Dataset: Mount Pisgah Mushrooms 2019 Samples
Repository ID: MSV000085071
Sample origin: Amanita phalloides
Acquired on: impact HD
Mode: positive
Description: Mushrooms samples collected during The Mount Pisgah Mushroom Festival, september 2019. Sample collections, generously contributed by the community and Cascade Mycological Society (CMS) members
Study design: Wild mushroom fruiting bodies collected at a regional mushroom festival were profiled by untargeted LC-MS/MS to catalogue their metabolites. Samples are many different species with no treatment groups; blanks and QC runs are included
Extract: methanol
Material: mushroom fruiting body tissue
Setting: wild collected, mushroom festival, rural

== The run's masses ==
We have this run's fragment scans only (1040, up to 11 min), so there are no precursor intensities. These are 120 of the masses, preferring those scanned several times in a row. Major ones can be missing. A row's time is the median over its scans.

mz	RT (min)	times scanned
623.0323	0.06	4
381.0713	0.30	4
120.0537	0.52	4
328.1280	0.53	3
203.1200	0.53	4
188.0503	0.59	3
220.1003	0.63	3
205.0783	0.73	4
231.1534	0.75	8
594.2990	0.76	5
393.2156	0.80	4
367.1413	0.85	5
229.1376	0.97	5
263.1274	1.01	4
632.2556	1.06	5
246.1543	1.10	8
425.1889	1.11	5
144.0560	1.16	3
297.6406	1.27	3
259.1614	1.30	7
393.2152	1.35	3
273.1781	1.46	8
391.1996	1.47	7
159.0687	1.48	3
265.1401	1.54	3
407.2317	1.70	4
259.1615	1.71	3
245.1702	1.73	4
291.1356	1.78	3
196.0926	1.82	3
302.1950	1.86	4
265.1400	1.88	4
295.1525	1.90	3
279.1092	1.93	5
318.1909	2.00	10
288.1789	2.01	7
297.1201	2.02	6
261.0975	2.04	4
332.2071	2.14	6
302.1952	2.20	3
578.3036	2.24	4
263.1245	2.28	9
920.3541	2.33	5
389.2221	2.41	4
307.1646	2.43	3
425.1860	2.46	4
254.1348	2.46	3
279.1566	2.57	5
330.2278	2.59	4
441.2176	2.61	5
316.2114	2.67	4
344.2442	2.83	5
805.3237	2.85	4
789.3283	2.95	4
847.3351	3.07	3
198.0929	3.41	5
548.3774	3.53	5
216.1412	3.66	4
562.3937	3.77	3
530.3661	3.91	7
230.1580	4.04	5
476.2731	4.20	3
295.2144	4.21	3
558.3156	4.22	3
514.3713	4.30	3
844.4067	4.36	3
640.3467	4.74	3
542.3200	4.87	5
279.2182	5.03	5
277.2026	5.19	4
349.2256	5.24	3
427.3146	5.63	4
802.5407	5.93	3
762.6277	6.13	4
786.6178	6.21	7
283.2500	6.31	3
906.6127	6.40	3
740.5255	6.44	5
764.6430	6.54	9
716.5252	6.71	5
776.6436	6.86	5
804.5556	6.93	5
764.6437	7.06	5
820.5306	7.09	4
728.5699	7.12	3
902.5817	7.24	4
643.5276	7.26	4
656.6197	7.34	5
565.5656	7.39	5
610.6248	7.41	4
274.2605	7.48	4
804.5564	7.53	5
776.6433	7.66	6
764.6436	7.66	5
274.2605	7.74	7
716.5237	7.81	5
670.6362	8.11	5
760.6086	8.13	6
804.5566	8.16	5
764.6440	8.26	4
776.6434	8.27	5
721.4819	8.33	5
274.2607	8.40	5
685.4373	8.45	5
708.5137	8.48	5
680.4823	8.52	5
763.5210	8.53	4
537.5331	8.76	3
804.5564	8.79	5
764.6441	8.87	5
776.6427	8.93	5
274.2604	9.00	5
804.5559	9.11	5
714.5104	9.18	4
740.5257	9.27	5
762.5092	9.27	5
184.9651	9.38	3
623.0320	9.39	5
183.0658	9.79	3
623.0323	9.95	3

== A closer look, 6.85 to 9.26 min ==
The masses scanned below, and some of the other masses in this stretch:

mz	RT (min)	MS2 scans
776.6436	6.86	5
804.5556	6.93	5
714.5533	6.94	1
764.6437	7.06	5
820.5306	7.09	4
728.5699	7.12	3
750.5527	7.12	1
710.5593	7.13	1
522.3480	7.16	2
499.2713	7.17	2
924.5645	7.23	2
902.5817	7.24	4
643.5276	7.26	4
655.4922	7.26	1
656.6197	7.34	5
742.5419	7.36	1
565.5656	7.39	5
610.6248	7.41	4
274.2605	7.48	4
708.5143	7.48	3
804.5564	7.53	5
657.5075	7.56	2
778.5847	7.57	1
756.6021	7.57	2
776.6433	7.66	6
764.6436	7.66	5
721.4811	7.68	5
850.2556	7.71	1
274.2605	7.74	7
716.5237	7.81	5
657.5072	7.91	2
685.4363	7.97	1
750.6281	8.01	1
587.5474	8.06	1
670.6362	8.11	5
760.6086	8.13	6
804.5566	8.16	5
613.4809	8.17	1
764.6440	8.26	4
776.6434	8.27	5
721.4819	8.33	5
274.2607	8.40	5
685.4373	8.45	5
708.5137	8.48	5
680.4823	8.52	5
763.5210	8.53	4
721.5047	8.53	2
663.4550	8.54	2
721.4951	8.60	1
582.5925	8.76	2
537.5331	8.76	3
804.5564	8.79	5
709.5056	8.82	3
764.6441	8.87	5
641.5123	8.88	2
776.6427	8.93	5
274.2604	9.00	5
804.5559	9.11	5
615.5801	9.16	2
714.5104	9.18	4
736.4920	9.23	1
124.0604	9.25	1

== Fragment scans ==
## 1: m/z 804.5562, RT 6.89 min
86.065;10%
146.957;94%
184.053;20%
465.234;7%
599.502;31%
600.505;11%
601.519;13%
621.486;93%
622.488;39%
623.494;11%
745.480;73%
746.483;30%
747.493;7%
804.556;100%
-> Best ion formula, uncertain: C44H80NNaO8P+. This scan alone may not settle the call. (p = 0.65).
Peak assignments:
  745.480 = C41H71NaO8P+
  747.493 = C41H73NaO8P+
  804.556 = precursor

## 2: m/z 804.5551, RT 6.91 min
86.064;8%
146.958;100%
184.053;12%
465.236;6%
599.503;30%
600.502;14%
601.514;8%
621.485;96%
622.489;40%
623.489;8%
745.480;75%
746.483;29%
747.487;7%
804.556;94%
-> Best ion formula, uncertain: C44H80NNaO8P+. This scan alone may not settle the call. (p = 0.69).
Peak assignments:
  465.236 = C23H39NaO6P+
  745.480 = C41H71NaO8P+
  804.556 = precursor

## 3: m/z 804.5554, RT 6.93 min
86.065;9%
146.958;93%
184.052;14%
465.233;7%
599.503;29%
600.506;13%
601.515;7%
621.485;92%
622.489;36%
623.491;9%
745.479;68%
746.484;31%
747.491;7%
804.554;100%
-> Best ion formula, uncertain: C44H80NNaO8P+. This scan alone may not settle the call. (p = 0.68).
Peak assignments:
  601.515 = C37H70NaO4+
  745.479 = C41H71NaO8P+
  747.491 = C41H73NaO8P+
  804.554 = precursor

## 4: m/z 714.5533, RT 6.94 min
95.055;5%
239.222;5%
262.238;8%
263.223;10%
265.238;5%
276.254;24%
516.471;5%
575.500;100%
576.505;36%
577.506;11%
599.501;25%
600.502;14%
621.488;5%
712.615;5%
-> Best ion formula, uncertain: C40H76NO9+.

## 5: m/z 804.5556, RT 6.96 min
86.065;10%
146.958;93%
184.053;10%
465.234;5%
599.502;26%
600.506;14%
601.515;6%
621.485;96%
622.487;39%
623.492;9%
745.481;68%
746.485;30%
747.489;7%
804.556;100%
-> Tentatively the lipid PC 36:4 (C44H80NO8P, [M+Na]+). This scan alone may not settle the call. (p = 0.57).
Peak assignments:
  600.506 = C33H72NNaO4P+
  601.515 = C37H70NaO4+
  745.481 = C41H71NaO8P+

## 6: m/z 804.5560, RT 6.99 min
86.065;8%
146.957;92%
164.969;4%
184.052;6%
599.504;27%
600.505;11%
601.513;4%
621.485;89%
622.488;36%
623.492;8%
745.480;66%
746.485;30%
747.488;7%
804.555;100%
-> Best ion formula, uncertain: C44H80NNaO8P+. This scan alone may not settle the call. (p = 0.68).
Peak assignments:
  745.480 = C41H71NaO8P+
  804.555 = precursor

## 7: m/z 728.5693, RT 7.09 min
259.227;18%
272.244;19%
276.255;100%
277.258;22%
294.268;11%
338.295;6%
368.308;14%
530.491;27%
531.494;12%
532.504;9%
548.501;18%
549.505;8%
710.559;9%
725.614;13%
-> Best ion formula, uncertain: C41H78NO9+. This scan alone may not settle the call.

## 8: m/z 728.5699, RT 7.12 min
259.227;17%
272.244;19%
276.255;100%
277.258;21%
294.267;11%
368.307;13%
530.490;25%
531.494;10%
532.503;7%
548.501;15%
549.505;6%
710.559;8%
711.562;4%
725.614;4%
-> Best ion formula, uncertain: C41H78NO9+. This scan alone may not settle the call.

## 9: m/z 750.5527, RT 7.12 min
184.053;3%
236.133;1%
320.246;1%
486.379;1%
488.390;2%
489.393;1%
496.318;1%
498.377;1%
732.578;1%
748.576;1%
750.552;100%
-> Best ion formula, uncertain: C43H76NO9+. This scan alone may not settle the call.

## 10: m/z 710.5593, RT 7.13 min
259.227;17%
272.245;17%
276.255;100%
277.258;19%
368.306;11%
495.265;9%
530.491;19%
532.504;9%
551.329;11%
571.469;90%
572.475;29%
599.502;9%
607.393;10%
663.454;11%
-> Best ion formula, uncertain: C41H76NO8+. This scan alone may not settle the call.

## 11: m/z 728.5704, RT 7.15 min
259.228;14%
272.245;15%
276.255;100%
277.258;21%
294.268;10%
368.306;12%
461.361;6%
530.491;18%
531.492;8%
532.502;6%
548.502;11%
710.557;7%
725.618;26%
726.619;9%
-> Best ion formula, uncertain: C41H78NO9+. This scan alone may not settle the call.

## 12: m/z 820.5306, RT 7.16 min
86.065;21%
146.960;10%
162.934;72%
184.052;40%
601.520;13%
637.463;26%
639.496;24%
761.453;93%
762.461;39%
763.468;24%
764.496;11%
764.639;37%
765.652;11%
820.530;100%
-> Precursor loses C3H9N to 761.453. Formula: undetermined. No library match.

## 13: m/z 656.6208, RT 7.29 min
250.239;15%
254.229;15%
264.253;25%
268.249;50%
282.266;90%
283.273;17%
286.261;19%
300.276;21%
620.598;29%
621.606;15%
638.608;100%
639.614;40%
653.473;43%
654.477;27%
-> Probably Cer 40:0;O4, C40H81NO5, as [M+H]+. Some main peaks are unassigned, so the spectrum may be mixed.

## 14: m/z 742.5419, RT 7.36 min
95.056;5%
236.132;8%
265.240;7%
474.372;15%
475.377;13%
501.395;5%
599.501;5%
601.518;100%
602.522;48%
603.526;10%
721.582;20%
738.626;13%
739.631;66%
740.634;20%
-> PE 36:3, C41H76NO8P, [M+H]+; phosphatidylethanolamine by its class-specific fragments. Only the total of carbons and double bonds is known.
Peak assignments:
  474.372 = C26H53NO4P+
  475.377 = C30H51O4+
  501.395 = C32H53O4+
  599.501 = C39H67O4+
  601.518 = C39H69O4+

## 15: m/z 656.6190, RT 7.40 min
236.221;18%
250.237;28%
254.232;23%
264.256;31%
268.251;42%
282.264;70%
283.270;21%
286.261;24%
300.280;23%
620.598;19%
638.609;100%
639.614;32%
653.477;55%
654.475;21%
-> Probably Cer 40:0;O4, C40H81NO5, as [M+H]+. Some main peaks are unassigned, so the spectrum may be mixed.

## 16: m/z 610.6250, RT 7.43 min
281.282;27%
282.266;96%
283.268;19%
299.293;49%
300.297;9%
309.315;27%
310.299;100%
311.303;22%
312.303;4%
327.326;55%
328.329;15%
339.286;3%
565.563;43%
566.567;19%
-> Formula candidates: C38H80N3O2+, score 0.22. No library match.

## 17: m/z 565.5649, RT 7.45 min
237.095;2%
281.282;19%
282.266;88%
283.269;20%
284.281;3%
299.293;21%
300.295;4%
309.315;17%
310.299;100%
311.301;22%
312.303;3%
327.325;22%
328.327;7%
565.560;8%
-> Formula candidates: C36H73N2O2+, score 0.09. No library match.

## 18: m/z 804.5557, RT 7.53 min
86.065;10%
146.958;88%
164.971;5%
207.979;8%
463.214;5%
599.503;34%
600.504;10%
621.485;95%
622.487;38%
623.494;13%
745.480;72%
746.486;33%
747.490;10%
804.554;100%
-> Tentatively the lipid PC 36:4 (C44H80NO8P, [M+Na]+). This scan alone may not settle the call. (p = 0.55).
Peak assignments:
  164.971 = C5H3NaO3P+
  745.480 = C41H71NaO8P+
  804.554 = precursor

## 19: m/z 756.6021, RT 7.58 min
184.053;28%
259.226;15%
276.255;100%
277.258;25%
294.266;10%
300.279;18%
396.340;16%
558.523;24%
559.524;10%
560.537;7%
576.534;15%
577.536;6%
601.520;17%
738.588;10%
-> Probably HexCer 37:2;O3, C43H81NO9, as [M+H]+. This scan alone may not settle the call. (p = 0.76).
Peak assignments:
  259.226 = C15H31O3+
  276.255 = C15H34NO3+
  396.340 = C28H44O+•
  558.523 = C37H68NO2+
  576.534 = C37H70NO3+
  738.588 = C43H80NO8+

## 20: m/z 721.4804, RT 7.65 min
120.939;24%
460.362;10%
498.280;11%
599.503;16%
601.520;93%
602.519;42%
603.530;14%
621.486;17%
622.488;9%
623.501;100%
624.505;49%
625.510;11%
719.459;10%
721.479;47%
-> Best ion formula, uncertain: C39H71NaO8P+.

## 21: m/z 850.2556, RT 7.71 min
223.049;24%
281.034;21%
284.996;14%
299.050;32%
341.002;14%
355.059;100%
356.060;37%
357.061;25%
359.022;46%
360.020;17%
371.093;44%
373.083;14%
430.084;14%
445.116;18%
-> Best ion formula, uncertain: C42H44NO18+. Another ion of the same compound would help confirm this. (p = 0.87).
Peak assignments:
  284.996 = C6H7NO12+•
  341.002 = C12H7NO11+•
  360.020 = C12H10NO12+
  371.093 = C23H15O5+
  445.116 = C25H19NO7+•

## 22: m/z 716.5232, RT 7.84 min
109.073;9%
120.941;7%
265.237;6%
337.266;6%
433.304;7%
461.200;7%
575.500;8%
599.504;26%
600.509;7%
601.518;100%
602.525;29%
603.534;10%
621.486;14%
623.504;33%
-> Best ion formula, uncertain: C39H75NO8P+. (p = 0.87). Likely class: Glycerophospholipids.
Peak assignments:
  602.525 = C35H73NO4P+
  621.486 = C34H70O7P+

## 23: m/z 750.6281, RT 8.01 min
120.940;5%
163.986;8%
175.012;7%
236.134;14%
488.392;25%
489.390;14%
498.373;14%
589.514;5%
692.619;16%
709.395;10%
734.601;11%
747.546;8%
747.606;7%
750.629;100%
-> Best ion formula, uncertain: C45H84NO7+. This scan alone may not settle the call.

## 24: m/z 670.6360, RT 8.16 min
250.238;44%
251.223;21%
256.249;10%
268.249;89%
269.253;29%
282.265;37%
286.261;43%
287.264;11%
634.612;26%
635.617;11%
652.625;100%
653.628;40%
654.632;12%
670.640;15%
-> Probably Cer 41:0;O4, C41H83NO5, as [M+H]+. Some main peaks are unassigned, so the spectrum may be mixed.

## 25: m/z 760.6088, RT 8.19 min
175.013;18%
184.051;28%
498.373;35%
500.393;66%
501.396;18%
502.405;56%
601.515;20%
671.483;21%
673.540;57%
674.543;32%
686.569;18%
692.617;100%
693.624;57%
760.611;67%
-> Best ion formula, uncertain: C46H82NO7+. This scan alone may not settle the call.

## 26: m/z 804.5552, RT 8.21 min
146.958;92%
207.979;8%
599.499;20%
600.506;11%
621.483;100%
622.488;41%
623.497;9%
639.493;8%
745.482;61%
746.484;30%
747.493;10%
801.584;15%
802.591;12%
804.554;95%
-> Tentatively the lipid PC 36:4 (C44H80NO8P, [M+Na]+). This scan alone may not settle the call. (p = 0.62).
Peak assignments:
  599.499 = C37H68NaO4+
  747.493 = C41H73NaO8P+
  804.554 = precursor

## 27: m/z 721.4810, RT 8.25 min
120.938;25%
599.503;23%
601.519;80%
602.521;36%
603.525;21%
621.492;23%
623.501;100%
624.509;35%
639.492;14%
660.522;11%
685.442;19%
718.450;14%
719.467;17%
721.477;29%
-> Best ion formula, uncertain: C39H71NaO8P+. (p = 0.55).
Peak assignments:
  599.503 = C37H68NaO4+
  601.519 = C37H70NaO4+
  623.501 = C39H68NaO4+
  624.509 = C39H69NaO4+•
  721.477 = precursor

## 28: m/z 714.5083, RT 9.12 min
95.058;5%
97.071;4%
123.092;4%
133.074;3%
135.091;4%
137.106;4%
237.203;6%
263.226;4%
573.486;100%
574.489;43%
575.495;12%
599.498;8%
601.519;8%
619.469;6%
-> Fragments are those of a phosphatidylethanolamine. Mass fits PE 34:3, C39H72NO8P, as [M+H]+. Sum composition; the individual chains are not resolved.
Peak assignments:
  573.486 = C37H65O4+
  619.469 = C34H68O7P+

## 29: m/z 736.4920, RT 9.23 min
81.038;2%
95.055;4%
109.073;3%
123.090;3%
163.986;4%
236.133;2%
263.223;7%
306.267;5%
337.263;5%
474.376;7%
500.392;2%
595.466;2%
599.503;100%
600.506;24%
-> Comes out with scan 28, and together they fit one molecule, C39H72NO8P, as [M+H]+ there and [M+Na]+ here. [M+Na]+ of PE 34:3, C39H72NO8P. Another ion of the same compound would help confirm this. (p = 0.91).
Peak assignments:
  263.223 = C14H31O4+
  599.503 = C37H68NaO4+

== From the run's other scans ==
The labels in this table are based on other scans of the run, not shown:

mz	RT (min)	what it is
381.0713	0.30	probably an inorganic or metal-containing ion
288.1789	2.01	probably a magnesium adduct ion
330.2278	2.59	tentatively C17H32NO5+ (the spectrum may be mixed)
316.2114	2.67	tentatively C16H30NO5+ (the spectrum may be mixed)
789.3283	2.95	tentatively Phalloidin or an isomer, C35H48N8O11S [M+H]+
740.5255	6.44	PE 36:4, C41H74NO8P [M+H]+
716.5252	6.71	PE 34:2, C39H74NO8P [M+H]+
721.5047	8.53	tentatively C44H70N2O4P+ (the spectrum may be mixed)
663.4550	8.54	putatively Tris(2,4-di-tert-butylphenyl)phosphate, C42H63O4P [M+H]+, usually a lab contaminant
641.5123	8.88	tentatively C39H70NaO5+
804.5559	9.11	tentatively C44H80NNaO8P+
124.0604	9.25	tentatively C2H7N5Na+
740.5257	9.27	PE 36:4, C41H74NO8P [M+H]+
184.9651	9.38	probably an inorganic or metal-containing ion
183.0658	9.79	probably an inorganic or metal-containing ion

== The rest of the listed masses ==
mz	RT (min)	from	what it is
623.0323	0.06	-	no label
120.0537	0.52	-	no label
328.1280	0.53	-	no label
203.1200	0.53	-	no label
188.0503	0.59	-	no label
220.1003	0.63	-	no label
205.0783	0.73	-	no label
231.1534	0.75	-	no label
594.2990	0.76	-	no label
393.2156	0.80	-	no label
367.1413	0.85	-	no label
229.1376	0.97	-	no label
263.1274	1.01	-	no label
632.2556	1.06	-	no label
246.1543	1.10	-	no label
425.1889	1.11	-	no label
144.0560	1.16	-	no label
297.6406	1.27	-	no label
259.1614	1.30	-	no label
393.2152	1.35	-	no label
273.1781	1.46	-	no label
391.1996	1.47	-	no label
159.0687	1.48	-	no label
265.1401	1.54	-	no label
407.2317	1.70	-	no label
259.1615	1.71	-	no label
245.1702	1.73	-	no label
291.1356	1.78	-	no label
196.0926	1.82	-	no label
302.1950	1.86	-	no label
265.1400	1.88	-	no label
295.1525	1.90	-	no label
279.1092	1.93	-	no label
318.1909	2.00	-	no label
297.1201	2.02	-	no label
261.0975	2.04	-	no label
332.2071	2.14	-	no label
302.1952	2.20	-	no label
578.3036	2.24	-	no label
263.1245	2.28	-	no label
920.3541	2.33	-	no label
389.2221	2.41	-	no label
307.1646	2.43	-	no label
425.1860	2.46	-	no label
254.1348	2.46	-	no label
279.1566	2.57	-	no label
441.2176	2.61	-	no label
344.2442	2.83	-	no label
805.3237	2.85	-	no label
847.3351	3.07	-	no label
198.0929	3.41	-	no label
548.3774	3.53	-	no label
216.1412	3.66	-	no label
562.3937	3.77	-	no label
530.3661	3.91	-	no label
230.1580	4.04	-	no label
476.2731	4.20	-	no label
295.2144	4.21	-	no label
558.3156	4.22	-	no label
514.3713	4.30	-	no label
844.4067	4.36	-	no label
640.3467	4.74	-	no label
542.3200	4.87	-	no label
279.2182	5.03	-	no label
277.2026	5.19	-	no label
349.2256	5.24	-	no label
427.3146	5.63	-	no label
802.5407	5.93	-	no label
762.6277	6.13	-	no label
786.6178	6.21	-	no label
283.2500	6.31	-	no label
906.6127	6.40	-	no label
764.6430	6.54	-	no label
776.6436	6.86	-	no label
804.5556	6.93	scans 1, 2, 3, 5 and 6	tentatively PC 36:4, C44H80NO8P [M+Na]+
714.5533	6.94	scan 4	tentatively C40H76NO9+
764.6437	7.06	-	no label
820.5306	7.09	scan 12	no label
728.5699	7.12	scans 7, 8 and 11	tentatively C41H78NO9+
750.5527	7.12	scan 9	tentatively C43H76NO9+
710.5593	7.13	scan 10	tentatively C41H76NO8+
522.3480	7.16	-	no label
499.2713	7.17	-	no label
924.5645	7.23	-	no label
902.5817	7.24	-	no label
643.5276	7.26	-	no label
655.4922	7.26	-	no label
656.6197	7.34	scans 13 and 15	likely Cer 40:0;O4, C40H81NO5 [M+H]+ (the spectrum may be mixed)
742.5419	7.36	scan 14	PE 36:3, C41H76NO8P [M+H]+
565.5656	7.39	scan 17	no label
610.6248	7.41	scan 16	no label
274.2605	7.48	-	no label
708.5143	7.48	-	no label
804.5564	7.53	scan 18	tentatively PC 36:4, C44H80NO8P [M+Na]+
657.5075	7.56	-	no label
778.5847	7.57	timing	probably [M+Na]+ of the molecule that gives 756.6021 (likely HexCer 37:2;O3)
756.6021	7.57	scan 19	likely HexCer 37:2;O3, C43H81NO9 [M+H]+
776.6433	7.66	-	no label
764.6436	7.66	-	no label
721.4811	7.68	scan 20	tentatively C39H71NaO8P+
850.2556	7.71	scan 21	tentatively C42H44NO18+
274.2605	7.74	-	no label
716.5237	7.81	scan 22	tentatively C39H75NO8P+
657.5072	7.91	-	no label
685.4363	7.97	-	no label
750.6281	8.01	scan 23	tentatively C45H84NO7+
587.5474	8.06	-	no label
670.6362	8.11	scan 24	likely Cer 41:0;O4, C41H83NO5 [M+H]+ (the spectrum may be mixed)
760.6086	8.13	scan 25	tentatively C46H82NO7+
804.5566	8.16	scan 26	tentatively PC 36:4, C44H80NO8P [M+Na]+
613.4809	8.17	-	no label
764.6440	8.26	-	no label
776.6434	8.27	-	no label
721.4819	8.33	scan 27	tentatively C39H71NaO8P+
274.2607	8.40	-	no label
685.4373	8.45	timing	probably [M+Na]+ of the molecule that gives 663.4550 (putatively Tris(2,4-di-tert-butylphenyl)phosphate), usually a lab contaminant
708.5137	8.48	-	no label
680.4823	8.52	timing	probably [M+NH4]+ of the molecule that gives 663.4550 (putatively Tris(2,4-di-tert-butylphenyl)phosphate), usually a lab contaminant
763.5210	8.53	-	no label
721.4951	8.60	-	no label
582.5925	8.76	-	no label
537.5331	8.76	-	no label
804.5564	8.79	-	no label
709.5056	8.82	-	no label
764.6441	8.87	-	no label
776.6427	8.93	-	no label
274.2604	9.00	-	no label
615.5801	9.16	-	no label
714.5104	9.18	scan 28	PE 34:3, C39H72NO8P [M+H]+
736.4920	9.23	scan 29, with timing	probably [M+Na]+ of the molecule that gives 714.5104 (PE 34:3)
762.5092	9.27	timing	probably [M+Na]+ of the molecule that gives 740.5257 (PE 36:4)
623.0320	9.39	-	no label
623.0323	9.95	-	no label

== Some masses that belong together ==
- At 7.57 min, 2 masses probably come from one molecule, likely HexCer 37:2;O3 (C43H81NO9): 756.6021 [M+H]+ and 778.5847 [M+Na]+.
- At 8.54 min, 3 masses probably come from one molecule, putatively Tris(2,4-di-tert-butylphenyl)phosphate (C42H63O4P), usually a lab contaminant: 663.4550 [M+H]+, 685.4373 [M+Na]+ and 680.4823 [M+NH4]+.
- At 9.18 min, 2 masses probably come from one molecule, PE 34:3 (C39H72NO8P): 714.5104 [M+H]+ and 736.4920 [M+Na]+.
- At 9.27 min, 2 masses probably come from one molecule, PE 36:4 (C41H74NO8P): 740.5257 [M+H]+ and 762.5092 [M+Na]+.